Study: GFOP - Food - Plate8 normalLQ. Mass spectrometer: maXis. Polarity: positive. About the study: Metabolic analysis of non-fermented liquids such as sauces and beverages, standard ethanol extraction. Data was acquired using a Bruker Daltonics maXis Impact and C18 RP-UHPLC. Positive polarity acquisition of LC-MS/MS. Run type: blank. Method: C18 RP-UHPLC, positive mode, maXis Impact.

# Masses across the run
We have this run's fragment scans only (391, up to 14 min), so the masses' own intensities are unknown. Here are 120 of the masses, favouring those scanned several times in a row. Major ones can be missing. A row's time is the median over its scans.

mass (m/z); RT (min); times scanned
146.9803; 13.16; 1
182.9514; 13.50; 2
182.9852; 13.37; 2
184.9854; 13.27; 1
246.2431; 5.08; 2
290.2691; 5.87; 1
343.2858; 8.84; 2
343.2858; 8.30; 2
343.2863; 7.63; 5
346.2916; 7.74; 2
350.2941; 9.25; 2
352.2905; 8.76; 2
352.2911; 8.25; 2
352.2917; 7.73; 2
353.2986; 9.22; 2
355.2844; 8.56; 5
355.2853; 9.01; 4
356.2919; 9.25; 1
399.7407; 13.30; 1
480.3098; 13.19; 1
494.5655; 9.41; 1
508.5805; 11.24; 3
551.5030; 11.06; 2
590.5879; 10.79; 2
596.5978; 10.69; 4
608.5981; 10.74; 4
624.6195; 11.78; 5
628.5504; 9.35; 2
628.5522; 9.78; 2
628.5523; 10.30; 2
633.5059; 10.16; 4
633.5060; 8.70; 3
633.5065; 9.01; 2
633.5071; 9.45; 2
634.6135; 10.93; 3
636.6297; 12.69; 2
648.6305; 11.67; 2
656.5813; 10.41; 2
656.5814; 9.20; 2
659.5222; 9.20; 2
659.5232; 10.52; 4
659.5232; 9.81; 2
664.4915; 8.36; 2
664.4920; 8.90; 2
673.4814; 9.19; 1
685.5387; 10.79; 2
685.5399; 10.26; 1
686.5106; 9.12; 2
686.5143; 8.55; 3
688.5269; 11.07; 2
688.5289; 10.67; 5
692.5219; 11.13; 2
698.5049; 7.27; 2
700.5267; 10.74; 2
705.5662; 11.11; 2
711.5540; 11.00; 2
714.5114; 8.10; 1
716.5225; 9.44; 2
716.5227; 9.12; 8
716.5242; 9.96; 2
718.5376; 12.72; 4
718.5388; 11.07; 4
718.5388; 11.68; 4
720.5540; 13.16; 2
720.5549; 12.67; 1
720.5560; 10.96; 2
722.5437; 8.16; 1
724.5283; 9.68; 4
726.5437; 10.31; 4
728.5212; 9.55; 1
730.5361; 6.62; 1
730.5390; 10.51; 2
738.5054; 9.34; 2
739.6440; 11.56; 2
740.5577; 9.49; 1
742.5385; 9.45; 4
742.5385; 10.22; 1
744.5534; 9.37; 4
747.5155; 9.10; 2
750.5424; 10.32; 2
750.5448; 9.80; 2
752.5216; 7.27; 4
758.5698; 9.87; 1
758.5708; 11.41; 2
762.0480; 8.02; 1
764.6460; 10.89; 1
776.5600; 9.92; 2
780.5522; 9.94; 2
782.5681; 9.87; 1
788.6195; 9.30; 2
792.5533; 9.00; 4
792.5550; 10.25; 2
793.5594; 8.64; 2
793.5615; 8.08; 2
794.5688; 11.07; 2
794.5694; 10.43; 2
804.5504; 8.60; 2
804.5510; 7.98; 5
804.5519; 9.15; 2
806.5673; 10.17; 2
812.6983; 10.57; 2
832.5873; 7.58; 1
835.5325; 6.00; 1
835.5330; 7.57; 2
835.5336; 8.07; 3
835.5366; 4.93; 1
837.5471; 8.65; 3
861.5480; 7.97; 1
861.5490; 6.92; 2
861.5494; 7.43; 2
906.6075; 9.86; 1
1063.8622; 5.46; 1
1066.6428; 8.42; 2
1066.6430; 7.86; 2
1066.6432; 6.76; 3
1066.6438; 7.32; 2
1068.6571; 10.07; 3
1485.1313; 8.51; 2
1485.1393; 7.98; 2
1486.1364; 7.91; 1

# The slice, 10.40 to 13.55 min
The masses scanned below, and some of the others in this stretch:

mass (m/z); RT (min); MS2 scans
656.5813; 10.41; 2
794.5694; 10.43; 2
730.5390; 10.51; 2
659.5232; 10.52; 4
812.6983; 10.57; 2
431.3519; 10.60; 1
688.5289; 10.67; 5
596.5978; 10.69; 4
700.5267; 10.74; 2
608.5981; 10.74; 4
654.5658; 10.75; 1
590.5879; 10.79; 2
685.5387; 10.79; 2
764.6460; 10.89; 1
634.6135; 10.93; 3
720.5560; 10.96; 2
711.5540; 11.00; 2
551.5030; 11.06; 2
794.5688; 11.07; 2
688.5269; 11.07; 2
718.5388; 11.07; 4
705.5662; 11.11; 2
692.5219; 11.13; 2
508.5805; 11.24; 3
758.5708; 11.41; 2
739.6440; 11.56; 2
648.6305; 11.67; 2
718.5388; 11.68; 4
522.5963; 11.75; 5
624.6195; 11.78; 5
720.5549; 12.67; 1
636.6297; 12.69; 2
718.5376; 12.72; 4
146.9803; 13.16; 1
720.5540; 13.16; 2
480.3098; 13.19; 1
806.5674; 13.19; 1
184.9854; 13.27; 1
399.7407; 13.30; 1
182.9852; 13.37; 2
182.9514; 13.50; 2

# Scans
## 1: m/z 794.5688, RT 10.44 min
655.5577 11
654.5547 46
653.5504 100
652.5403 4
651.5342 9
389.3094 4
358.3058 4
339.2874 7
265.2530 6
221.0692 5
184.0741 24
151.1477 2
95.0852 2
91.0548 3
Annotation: Composition C45H81NO8P+; not identified further. Likely class: Glycerophospholipids.
Annotated peaks: 265.2530 = C18H33O+; 339.2874 = C21H39O3+; 653.5504 = C43H73O4+

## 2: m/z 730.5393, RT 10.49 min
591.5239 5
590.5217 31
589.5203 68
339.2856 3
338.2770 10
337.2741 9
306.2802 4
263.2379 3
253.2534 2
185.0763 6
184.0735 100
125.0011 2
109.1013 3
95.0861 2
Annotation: Composition C40H77NO8P+; not identified further.
Annotated peaks: 337.2741 = C21H37O3+; 589.5203 = C38H69O4+

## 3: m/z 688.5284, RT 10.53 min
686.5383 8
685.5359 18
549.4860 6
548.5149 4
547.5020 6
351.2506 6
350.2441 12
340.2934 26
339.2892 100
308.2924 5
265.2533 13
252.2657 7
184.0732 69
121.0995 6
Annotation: Composition C38H75NO7P+; not identified further. Likely class: Glycerophospholipids.
Annotated peaks: 265.2533 = C18H33O+; 339.2892 = C21H39O3+; 350.2441 = C17H37NO4P+; 548.5149 = C32H71NO3P+; 549.4860 = C35H65O4+

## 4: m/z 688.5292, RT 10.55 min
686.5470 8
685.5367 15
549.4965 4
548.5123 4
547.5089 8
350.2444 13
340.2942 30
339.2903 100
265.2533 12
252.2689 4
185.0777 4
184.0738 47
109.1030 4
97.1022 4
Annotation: Composition C38H75NO7P+; not identified further. Likely class: Glycerophospholipids.
Annotated peaks: 252.2689 = C17H34N+; 265.2533 = C18H33O+; 339.2903 = C21H39O3+; 350.2444 = C17H37NO4P+; 547.5089 = C36H67O3+

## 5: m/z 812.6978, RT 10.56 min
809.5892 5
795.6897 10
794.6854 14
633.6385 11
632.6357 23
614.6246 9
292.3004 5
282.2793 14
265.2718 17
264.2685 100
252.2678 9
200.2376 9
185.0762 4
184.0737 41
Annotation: Lipid: HexCer 18:1;O2/24:0 (C48H93NO8, [M+H]+).
Annotated peaks: 200.2376 = C13H30N+; 252.2678 = C17H34N+; 264.2685 = C18H34N+; 282.2793 = C18H36NO+; 292.3004 = C20H38N+; 614.6246 = C42H80NO+; 632.6357 = C42H82NO2+; 794.6854 = C48H92NO7+ loss of H2O

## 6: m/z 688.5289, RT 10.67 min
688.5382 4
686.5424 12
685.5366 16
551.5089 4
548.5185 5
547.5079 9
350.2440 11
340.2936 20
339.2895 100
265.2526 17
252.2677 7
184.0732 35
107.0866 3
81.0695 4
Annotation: Composition C38H75NO7P+; not identified further.
Annotated peaks: 252.2677 = C17H34N+; 265.2526 = C18H33O+; 339.2895 = C21H39O3+; 350.2440 = C17H37NO4P+; 547.5079 = C36H67O3+; 548.5185 = C32H71NO3P+

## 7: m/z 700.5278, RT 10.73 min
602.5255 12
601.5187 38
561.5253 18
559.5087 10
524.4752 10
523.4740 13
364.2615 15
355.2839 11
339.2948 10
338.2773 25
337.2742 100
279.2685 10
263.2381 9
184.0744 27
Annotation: Composition C39H75NO7P+; not identified further.
Annotated peaks: 263.2381 = C18H31O+; 279.2685 = C19H35O+; 337.2742 = C21H37O3+; 355.2839 = C21H39O4+; 523.4740 = C33H63O4+; 559.5087 = C37H67O3+; 561.5253 = C37H69O3+; 601.5187 = C39H69O4+; 602.5255 = C35H73NO4P+ loss of C4H2O3

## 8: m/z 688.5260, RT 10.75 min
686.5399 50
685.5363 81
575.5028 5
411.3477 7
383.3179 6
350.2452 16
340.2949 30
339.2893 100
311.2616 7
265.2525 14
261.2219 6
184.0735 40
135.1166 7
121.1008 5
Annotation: Composition C38H75NO7P+; not identified further. Likely class: Glycerophospholipids.
Annotated peaks: 121.1008 = C9H13+; 135.1166 = C10H15+; 261.2219 = C18H29O+; 265.2525 = C18H33O+; 339.2893 = C21H39O3+; 350.2452 = C17H37NO4P+; 411.3477 = C25H47O4+; 575.5028 = C37H67O4+

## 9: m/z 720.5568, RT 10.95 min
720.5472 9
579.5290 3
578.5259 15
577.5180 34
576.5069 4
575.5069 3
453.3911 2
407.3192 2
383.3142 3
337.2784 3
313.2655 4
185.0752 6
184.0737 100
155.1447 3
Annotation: [M+H]+ of PC 31:0, C39H78NO8P (rule-based lipid annotation).
Annotated peaks: 577.5180 = C37H69O4+; 578.5259 = C33H73NO4P+; 720.5472 = C39H79NO8P+ precursor

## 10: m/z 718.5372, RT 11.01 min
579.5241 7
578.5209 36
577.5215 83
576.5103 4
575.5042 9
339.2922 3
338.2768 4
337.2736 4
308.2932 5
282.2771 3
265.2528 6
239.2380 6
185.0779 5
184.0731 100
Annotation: Composition C39H77NO8P+; not identified further.
Annotated peaks: 239.2380 = C16H31O+; 265.2528 = C18H33O+; 308.2932 = C20H38NO+; 337.2736 = C21H37O3+; 575.5042 = C37H67O4+; 577.5215 = C37H69O4+

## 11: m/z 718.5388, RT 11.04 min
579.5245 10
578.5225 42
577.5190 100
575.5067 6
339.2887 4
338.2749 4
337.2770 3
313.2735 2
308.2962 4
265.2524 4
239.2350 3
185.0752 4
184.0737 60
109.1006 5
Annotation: Composition C39H77NO8P+; not identified further.
Annotated peaks: 109.1006 = C8H13+; 265.2524 = C18H33O+; 308.2962 = C20H38NO+; 339.2887 = C21H39O3+; 577.5190 = C37H69O4+

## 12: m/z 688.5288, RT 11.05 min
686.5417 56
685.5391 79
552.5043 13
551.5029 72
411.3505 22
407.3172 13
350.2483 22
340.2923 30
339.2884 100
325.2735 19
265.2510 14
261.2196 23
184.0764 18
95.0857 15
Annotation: Composition C38H75NO7P+; not identified further.
Annotated peaks: 95.0857 = C7H11+; 265.2510 = C18H33O+; 325.2735 = C20H37O3+; 339.2884 = C21H39O3+; 350.2483 = C24H32NO+; 407.3172 = C25H43O4+; 551.5029 = C35H67O4+

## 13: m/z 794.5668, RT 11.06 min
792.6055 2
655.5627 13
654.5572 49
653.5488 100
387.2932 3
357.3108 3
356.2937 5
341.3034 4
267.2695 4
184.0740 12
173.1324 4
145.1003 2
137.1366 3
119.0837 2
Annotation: Composition C45H81NO8P+; not identified further.

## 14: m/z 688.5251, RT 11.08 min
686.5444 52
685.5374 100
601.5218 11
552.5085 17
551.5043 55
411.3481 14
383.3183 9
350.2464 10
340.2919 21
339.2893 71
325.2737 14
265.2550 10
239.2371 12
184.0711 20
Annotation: Composition C38H75NO7P+; not identified further.

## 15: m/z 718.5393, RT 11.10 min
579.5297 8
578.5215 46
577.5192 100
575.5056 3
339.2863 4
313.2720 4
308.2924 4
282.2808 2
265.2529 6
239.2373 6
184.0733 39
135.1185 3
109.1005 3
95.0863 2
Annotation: Composition C39H77NO8P+; not identified further.
Annotated peaks: 239.2373 = C16H31O+; 265.2529 = C18H33O+; 577.5192 = C37H69O4+

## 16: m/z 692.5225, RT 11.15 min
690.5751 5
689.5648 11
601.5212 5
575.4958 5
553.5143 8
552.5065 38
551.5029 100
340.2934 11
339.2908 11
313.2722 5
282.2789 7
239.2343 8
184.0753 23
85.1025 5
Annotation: Precursor ion composition C37H75NO8P+; no structure assigned.
Annotated peaks: 282.2789 = C18H36NO+; 313.2722 = C19H37O3+; 339.2908 = C21H39O3+; 551.5029 = C35H67O4+

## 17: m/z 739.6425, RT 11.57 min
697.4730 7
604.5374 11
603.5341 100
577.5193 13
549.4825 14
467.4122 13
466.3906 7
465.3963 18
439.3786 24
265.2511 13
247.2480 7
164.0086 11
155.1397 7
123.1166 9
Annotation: Unassigned.

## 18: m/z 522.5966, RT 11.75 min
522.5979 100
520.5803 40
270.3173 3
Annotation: Best ion formula, uncertain: C36H76N+. A better scan would help confirm this.

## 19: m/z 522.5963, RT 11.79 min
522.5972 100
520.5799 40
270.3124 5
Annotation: Best ion formula, uncertain: C36H76N+. A better scan would help confirm this.

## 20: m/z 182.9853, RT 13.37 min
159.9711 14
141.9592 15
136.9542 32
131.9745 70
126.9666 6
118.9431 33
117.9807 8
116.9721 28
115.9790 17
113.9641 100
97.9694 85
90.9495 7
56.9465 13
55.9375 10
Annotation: Reads as inorganic or metal-containing ion.

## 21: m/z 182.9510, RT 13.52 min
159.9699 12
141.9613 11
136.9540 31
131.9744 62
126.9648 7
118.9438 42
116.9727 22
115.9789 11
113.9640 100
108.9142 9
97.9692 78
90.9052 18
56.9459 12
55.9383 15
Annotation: Reads as inorganic or metal-containing ion.

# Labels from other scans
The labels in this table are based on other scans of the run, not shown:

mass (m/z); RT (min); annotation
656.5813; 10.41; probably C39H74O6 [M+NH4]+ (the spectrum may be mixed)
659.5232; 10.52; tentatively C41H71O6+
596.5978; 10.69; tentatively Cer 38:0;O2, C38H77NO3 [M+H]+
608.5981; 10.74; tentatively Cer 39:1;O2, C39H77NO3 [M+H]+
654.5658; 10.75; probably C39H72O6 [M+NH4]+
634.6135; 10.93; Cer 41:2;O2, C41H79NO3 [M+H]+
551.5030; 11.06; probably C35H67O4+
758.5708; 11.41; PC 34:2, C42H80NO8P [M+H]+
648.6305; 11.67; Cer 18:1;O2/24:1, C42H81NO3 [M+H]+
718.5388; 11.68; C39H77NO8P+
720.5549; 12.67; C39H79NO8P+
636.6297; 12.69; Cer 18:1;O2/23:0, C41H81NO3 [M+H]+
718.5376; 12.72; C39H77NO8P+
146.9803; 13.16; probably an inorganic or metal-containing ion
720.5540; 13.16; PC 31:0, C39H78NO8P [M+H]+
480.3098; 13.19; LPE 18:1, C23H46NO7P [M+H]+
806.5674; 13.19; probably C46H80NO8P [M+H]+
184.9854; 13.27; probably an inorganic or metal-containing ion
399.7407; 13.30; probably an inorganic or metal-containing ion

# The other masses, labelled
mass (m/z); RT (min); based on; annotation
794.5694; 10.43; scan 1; C45H81NO8P+
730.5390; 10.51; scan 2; C40H77NO8P+
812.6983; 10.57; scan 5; HexCer 18:1;O2/24:0, C48H93NO8 [M+H]+
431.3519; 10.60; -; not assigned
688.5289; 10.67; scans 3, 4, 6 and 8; C38H75NO7P+
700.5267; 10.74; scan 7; C39H75NO7P+
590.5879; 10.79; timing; probably [M+H-H2O]+ of the molecule that gives 608.5981 (tentatively Cer 39:1;O2)
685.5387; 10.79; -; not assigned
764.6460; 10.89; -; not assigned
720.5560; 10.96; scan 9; PC 31:0, C39H78NO8P [M+H]+
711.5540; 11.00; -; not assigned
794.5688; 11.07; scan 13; probably C45H81NO8P+
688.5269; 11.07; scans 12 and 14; C38H75NO7P+
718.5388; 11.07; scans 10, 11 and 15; C39H77NO8P+
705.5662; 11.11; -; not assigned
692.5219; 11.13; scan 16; C37H75NO8P+
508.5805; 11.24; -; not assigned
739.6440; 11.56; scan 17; not assigned
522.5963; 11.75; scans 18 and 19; tentatively C36H76N+
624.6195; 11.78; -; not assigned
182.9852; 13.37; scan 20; probably an inorganic or metal-containing ion
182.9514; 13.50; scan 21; probably an inorganic or metal-containing ion

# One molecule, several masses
- At 10.74 min, 2 masses probably come from one molecule, tentatively Cer 39:1;O2 (C39H77NO3): 608.5981 [M+H]+ and 590.5879 [M+H-H2O]+.